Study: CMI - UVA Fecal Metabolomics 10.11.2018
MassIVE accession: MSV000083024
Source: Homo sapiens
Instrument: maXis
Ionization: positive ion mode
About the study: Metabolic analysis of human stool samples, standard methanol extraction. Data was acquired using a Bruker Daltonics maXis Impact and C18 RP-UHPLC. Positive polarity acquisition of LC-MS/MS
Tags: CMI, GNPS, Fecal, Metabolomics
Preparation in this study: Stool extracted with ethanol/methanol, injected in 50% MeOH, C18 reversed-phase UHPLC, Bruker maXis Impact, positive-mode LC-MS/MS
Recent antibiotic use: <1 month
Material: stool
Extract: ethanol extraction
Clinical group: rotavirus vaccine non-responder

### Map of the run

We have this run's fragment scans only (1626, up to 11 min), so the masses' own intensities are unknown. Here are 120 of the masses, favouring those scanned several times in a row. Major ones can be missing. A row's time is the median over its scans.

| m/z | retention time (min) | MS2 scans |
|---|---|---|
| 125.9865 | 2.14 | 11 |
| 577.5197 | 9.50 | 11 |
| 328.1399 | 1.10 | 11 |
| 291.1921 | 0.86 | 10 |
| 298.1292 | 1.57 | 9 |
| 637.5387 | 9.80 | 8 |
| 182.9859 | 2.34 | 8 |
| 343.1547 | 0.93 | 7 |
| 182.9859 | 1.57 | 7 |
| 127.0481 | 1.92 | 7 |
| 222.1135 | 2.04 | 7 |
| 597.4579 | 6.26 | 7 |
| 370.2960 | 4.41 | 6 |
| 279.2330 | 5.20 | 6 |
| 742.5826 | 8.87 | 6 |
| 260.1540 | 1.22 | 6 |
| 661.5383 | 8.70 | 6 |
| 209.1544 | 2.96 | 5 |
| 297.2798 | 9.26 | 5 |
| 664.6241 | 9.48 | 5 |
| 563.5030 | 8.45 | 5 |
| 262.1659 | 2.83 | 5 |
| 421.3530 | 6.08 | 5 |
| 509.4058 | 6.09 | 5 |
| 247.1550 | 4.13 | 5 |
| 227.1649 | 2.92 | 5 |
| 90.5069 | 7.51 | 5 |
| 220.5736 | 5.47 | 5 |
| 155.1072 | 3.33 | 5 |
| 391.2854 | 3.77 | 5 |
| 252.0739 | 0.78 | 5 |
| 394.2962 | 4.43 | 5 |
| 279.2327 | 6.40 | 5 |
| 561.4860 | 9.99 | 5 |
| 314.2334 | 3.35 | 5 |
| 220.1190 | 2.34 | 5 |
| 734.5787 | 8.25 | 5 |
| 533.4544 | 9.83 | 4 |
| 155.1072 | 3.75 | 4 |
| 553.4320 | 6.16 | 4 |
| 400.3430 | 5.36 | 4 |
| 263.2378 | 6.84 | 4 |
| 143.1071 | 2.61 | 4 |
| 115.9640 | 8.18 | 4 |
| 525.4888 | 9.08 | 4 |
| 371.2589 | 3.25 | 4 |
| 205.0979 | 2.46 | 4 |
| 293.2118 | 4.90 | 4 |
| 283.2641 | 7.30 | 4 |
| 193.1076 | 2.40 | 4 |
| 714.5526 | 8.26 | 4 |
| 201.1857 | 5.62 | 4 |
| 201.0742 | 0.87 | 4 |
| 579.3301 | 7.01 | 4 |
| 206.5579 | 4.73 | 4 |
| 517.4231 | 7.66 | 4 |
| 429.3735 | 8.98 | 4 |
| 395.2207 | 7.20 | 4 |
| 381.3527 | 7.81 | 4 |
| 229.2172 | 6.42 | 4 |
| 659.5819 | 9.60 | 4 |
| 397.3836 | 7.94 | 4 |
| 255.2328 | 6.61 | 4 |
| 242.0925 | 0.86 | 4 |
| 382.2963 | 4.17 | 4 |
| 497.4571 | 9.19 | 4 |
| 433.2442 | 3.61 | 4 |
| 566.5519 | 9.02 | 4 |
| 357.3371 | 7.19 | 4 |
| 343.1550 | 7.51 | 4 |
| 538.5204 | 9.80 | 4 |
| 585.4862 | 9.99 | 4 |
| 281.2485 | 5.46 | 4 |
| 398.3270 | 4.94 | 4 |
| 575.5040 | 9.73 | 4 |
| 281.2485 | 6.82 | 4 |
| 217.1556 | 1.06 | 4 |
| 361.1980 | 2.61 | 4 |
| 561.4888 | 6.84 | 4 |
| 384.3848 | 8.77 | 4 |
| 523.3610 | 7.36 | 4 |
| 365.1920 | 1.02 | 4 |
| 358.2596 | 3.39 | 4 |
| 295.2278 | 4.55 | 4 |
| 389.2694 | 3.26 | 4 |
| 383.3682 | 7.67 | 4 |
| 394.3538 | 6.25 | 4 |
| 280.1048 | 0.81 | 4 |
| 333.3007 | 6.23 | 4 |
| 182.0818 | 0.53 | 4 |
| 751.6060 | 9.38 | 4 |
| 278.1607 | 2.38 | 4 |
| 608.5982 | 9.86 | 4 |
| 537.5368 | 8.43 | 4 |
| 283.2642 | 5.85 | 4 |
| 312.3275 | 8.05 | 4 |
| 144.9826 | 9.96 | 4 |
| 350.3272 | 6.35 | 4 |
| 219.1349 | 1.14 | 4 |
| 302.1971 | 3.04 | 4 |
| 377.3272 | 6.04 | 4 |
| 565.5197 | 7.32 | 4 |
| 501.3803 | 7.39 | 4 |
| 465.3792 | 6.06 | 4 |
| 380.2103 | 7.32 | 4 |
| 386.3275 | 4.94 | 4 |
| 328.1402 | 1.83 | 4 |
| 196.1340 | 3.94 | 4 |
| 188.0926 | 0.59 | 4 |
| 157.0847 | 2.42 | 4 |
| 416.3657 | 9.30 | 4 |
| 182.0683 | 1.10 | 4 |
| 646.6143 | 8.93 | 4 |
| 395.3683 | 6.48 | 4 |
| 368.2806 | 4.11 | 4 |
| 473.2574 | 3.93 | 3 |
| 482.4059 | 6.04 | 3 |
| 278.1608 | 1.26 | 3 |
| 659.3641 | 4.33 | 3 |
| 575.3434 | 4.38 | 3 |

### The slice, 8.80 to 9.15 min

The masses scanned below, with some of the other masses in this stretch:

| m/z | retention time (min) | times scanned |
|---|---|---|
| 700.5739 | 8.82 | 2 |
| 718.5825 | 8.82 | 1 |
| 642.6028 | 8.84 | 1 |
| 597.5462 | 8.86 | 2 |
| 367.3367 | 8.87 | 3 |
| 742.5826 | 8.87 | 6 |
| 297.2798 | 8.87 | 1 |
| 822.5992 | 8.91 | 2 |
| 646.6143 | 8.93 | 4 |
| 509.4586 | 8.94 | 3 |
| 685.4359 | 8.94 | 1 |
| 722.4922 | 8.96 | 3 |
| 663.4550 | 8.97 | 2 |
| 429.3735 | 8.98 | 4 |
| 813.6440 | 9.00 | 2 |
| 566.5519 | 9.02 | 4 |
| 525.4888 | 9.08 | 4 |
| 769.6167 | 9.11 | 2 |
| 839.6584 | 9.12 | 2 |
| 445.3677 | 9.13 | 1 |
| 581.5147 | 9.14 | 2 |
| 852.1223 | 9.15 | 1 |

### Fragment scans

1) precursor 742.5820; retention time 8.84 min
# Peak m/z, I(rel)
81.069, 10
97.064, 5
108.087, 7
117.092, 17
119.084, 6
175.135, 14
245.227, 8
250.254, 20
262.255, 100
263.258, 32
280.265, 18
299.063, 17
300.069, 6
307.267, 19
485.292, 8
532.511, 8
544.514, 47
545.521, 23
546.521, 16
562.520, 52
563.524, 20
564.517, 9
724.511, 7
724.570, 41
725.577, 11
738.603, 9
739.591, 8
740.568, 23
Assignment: The ion is C42H80NO9+.

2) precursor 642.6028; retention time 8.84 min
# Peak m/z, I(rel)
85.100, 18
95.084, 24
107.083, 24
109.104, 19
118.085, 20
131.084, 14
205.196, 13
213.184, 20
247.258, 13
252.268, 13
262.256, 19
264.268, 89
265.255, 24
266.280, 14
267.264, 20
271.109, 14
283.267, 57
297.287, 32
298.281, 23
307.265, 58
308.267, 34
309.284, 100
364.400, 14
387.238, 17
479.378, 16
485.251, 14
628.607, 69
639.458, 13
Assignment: Formula: undetermined. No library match.

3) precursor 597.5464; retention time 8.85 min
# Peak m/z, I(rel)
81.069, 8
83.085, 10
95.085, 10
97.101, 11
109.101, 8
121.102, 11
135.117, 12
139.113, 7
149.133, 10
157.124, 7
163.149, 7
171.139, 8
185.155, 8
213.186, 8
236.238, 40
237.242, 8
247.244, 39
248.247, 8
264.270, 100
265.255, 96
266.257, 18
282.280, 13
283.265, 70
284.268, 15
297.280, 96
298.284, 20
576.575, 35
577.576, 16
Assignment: Ion formula probably C37H73O5+. A better scan would help confirm this.

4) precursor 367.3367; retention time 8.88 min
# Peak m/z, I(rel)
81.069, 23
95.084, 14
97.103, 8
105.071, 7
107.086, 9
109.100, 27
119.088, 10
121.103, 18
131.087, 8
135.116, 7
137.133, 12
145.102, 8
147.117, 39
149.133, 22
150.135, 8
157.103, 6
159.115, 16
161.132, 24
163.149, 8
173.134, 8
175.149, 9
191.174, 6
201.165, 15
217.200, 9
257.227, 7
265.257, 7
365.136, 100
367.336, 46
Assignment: The ion is C27H43+.

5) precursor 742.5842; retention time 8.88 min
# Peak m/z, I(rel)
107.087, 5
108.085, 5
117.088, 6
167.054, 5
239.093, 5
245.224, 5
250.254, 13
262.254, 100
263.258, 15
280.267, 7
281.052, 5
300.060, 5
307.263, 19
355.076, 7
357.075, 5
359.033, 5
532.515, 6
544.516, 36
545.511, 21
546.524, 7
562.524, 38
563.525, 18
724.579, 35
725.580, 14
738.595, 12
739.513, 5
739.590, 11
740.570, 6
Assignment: Likely formula C42H79NO9 ([M+H]+, ion C42H80NO9+). (p = 0.85). Class: Sphingolipids. A better scan would help confirm this.
Peak assignments:
250.254 = C17H32N+
262.254 = C18H32N+
307.263 = C20H35O2+
545.511 = C40H65+
546.524 = C36H68NO2+

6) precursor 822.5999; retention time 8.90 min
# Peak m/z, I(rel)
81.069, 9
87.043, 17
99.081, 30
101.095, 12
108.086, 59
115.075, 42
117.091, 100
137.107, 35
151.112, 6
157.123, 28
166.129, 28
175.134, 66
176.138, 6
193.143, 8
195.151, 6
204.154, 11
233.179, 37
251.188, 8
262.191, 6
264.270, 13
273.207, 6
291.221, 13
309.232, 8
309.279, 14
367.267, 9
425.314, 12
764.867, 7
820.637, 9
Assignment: By mass alone: 157.123 C9H17O2+, 151.112 C10H15O+, 137.107 C8H13N2+, 99.081 C6H11O+. Formula: undetermined. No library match.

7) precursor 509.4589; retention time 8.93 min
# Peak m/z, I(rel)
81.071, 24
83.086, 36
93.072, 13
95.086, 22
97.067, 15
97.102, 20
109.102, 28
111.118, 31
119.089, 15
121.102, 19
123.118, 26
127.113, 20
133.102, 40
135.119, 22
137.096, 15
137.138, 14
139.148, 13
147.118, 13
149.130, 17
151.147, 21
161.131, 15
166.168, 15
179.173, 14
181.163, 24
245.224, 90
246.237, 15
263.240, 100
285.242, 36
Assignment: Ion formula probably C32H61O4+. A better scan would help confirm this.

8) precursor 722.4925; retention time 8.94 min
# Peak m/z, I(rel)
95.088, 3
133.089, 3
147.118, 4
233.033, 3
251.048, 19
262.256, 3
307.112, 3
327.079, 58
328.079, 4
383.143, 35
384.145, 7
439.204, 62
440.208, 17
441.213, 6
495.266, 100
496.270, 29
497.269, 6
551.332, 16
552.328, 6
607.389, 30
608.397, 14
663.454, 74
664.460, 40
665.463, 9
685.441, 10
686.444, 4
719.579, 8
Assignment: Ion formula probably C44H69NO5P+. (p = 0.58).
Peak assignments:
251.048 = C12H12O4P+
327.079 = C18H16O4P+
439.204 = C26H32O4P+
495.266 = C30H40O4P+
551.332 = C34H48O4P+
663.454 = C42H64O4P+
664.460 = C42H65O4P+•

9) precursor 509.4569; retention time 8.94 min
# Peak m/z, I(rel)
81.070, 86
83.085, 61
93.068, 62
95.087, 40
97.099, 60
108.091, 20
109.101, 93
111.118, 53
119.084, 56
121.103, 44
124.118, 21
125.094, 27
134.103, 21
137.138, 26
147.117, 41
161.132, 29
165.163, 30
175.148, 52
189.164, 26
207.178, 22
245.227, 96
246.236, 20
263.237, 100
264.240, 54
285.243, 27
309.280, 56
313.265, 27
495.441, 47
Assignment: Ion formula probably C32H61O4+. (p = 0.86).
Peak assignments:
81.070 = C6H9+
83.085 = C6H11+
95.087 = C7H11+
109.101 = C8H13+
111.118 = C8H15+
147.117 = C11H15+
165.163 = C12H21+
175.148 = C13H19+
189.164 = C14H21+
245.227 = C18H29+
263.237 = C18H31O+
285.243 = C17H33O3+
309.280 = C20H37O2+
495.441 = C31H59O4+

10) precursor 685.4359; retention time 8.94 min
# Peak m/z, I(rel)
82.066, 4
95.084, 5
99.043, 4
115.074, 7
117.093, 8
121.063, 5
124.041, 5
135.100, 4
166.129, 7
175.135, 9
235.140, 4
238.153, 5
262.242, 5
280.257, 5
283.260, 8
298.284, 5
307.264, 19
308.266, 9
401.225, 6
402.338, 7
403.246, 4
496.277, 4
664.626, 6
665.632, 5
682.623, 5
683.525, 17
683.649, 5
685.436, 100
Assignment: Ion formula probably C42H63NaO4P+. This ion alone may not settle the call.

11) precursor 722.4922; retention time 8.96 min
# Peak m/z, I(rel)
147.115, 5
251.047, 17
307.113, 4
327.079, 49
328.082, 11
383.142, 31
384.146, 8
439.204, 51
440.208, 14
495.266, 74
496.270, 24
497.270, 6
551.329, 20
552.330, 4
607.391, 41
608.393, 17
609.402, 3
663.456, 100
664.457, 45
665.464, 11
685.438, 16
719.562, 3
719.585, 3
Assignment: Ion formula probably C44H69NO5P+. (p = 0.58).
Peak assignments:
251.047 = C12H12O4P+
327.079 = C18H16O4P+
439.204 = C26H32O4P+
495.266 = C30H40O4P+
551.329 = C34H48O4P+
607.391 = C38H56O4P+
663.456 = C42H64O4P+

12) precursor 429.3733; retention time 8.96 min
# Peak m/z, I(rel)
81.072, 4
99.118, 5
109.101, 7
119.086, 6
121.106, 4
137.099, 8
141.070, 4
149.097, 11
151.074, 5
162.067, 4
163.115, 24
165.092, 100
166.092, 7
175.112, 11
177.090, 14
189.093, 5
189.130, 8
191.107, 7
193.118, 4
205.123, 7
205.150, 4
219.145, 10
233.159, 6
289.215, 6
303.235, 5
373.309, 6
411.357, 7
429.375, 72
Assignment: The ion is C29H49O2+. A better scan would help confirm this. (p = 0.96).
Peak assignments:
109.101 = C8H13+
119.086 = C9H11+
141.070 = C11H9+
149.097 = C10H13O+
165.092 = C10H13O2+
175.112 = C12H15O+
177.090 = C11H13O2+
191.107 = C12H15O2+
205.123 = C13H17O2+
429.375 = C29H49O2+ (precursor)

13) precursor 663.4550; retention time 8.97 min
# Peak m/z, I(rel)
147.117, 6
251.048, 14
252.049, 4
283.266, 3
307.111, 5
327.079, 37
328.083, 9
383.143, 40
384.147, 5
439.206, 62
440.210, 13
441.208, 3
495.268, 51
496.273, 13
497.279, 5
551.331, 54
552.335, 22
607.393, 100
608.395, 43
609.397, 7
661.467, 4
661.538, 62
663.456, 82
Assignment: Putatively Tris(2,4-di-tert-butylphenyl)phosphate (C42H63O4P, [M+H]+): CC(C)(C)c1ccc(OP(=O)(Oc2ccc(C(C)(C)C)cc2C(C)(C)C)Oc2ccc(C(C)(C)C)cc2C(C)(C)C)c(C(C)(C)C)c1. (Organic acids and derivatives > Organic phosphoric acids and derivatives).
Peak assignments:
327.079 = C18H16O4P+
439.206 = C26H32O4P+
495.268 = C30H40O4P+
551.331 = C34H48O4P+
607.393 = C38H56O4P+
663.456 = C42H64O4P+ (precursor)

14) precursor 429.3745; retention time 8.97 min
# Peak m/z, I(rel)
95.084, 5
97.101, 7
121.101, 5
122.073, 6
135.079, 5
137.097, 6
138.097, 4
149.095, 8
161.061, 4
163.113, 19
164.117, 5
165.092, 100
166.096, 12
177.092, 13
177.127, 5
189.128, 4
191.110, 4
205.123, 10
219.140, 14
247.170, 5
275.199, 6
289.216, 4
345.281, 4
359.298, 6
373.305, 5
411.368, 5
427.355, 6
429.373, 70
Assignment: The ion is C29H49O2+. A better scan would help confirm this. (p = 0.96).
Peak assignments:
97.101 = C7H13+
121.101 = C9H13+
149.095 = C10H13O+
163.113 = C11H15O+
165.092 = C10H13O2+
177.092 = C11H13O2+
205.123 = C13H17O2+
247.170 = C16H23O2+
289.216 = C19H29O2+
345.281 = C23H37O2+
429.373 = C29H49O2+ (precursor)

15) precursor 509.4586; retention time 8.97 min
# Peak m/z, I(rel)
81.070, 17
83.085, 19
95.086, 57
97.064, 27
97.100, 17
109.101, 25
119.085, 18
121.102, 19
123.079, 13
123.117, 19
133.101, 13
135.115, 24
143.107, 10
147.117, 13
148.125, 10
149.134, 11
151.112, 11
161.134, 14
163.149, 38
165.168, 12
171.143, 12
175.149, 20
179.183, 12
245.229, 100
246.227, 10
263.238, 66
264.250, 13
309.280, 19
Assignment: Ion formula probably C32H61O4+. A better scan would help confirm this. (p = 0.85).
Peak assignments:
81.070 = C6H9+
83.085 = C6H11+
95.086 = C7H11+
97.064 = C6H9O+
109.101 = C8H13+
119.085 = C9H11+
121.102 = C9H13+
123.117 = C9H15+
133.101 = C10H13+
143.107 = C8H15O2+
147.117 = C11H15+
148.125 = C11H16+•
151.112 = C10H15O+
163.149 = C12H19+
175.149 = C13H19+
263.238 = C18H31O+
309.280 = C20H37O2+

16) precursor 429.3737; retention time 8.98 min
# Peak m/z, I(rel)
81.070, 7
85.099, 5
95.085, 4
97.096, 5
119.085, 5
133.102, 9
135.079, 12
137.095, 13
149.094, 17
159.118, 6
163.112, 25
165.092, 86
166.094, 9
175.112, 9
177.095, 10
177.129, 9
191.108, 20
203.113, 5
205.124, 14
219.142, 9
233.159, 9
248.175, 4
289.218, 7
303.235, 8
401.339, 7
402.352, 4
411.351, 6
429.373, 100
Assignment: The ion is C29H49O2+. A better scan would help confirm this.

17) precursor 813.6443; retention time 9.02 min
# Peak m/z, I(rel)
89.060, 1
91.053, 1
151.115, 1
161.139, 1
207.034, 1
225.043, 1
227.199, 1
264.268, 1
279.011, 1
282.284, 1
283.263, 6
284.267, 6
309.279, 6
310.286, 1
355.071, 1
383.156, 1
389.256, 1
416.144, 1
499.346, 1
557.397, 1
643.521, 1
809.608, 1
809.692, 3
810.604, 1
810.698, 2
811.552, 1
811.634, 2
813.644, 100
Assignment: By mass alone: 161.139 C6H17N4O+, 89.060 C4H9O2+. Often a marker: 89.060 (polyethylene glycol unit); isomers are possible. Formula: undetermined. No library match.

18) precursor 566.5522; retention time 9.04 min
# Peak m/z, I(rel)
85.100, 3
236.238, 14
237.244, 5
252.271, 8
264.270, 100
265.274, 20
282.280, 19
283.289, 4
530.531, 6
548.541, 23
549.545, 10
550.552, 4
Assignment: The fragments point to ceramide: Cer 18:1;O2/18:0, C36H71NO3, [M+H]+. Double-bond positions are not determined.
Peak assignments:
236.238 = C16H30N+
264.270 = C18H34N+
282.280 = C18H36NO+
530.531 = C36H68NO+
548.541 = C36H70NO2+

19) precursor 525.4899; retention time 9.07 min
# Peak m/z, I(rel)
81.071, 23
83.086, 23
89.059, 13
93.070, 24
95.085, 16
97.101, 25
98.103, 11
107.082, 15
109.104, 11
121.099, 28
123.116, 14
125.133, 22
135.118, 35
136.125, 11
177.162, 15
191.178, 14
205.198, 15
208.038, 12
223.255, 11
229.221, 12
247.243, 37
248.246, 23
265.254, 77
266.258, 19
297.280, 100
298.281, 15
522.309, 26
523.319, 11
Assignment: The ion is C33H65O4+. (p = 1.00). Class: Fatty Acyls.
Peak assignments:
81.071 = C6H9+
83.086 = C6H11+
93.070 = C7H9+
97.101 = C7H13+
125.133 = C9H17+
135.118 = C10H15+
247.243 = C18H31+
265.254 = C18H33O+
297.280 = C19H37O2+

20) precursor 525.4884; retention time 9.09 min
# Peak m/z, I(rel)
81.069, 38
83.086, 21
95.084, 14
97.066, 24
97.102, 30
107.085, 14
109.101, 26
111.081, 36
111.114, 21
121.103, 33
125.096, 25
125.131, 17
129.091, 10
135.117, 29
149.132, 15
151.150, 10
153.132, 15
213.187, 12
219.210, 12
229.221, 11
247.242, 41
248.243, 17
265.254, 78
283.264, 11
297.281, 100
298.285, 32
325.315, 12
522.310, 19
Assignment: The ion is C33H65O4+. (p = 1.00). Class: Fatty Acyls.
Peak assignments:
81.069 = C6H9+
83.086 = C6H11+
97.066 = C6H9O+
97.102 = C7H13+
109.101 = C8H13+
111.081 = C7H11O+
125.096 = C8H13O+
129.091 = C7H13O2+
135.117 = C10H15+
149.132 = C11H17+
247.242 = C18H31+
265.254 = C18H33O+
283.264 = C18H35O2+

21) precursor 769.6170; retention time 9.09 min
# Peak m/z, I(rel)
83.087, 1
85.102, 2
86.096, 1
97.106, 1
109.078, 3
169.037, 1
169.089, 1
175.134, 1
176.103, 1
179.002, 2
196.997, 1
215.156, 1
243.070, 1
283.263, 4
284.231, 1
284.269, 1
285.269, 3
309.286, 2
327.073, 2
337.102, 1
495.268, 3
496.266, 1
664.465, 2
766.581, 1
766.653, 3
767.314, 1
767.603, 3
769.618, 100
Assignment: By mass alone: 85.102 C6H13+. Formula: undetermined. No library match.

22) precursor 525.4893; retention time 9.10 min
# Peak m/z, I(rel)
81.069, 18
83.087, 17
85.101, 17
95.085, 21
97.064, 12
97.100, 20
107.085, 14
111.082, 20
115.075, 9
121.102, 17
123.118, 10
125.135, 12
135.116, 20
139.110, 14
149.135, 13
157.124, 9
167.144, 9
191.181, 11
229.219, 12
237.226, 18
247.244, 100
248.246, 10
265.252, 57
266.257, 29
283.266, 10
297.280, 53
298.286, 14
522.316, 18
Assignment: Ion formula probably C33H65O4+. A better scan would help confirm this. (p = 0.73).
Peak assignments:
83.087 = C6H11+
85.101 = C6H13+
95.085 = C7H11+
97.064 = C6H9O+
111.082 = C7H11O+
115.075 = C6H11O2+
121.102 = C9H13+
123.118 = C9H15+
167.144 = C11H19O+
191.181 = C14H23+
247.244 = C18H31+
265.252 = C18H33O+
297.280 = C19H37O2+

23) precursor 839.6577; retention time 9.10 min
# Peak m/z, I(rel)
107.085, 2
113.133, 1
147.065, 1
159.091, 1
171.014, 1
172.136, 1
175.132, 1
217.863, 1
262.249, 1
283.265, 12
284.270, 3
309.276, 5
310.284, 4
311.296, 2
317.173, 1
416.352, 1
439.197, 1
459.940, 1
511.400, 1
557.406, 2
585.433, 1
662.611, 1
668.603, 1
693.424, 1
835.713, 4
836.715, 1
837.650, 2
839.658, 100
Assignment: By mass alone: 113.133 C8H17+, 107.085 C8H11+. Formula: undetermined. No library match.

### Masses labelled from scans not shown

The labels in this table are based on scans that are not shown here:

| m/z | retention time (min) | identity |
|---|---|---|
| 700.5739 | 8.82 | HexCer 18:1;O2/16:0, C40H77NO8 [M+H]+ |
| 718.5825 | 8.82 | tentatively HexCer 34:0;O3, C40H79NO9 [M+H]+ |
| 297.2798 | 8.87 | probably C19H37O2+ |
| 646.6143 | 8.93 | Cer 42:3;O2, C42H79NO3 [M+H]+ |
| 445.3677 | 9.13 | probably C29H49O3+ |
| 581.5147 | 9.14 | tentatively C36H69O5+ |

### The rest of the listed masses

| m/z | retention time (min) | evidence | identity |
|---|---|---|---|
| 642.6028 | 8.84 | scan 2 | unknown |
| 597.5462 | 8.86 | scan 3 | tentatively C37H73O5+ |
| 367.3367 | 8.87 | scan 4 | probably C27H43+ |
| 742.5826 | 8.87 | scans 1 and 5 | probably C42H79NO9 [M+H]+ |
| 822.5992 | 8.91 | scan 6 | unknown |
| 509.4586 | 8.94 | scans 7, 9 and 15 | tentatively C32H61O4+ |
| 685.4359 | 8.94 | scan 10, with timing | probably [M+Na]+ of the molecule that gives 663.4550 (putatively Tris(2,4-di-tert-butylphenyl)phosphate), usually a lab contaminant |
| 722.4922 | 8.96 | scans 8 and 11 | tentatively C44H69NO5P+ |
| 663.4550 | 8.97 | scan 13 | putatively Tris(2,4-di-tert-butylphenyl)phosphate, C42H63O4P [M+H]+, usually a lab contaminant |
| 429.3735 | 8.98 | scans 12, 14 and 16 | probably C29H49O2+ |
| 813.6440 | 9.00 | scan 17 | unknown |
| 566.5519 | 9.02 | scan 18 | Cer 18:1;O2/18:0, C36H71NO3 [M+H]+ |
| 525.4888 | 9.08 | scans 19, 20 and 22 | C33H65O4+ |
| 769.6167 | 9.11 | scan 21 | unknown |
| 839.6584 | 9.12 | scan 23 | unknown |
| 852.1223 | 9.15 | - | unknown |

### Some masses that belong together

- At 8.97 min, 2 masses probably come from one molecule, putatively Tris(2,4-di-tert-butylphenyl)phosphate (C42H63O4P), usually a lab contaminant: 663.4550 [M+H]+ and 685.4359 [M+Na]+.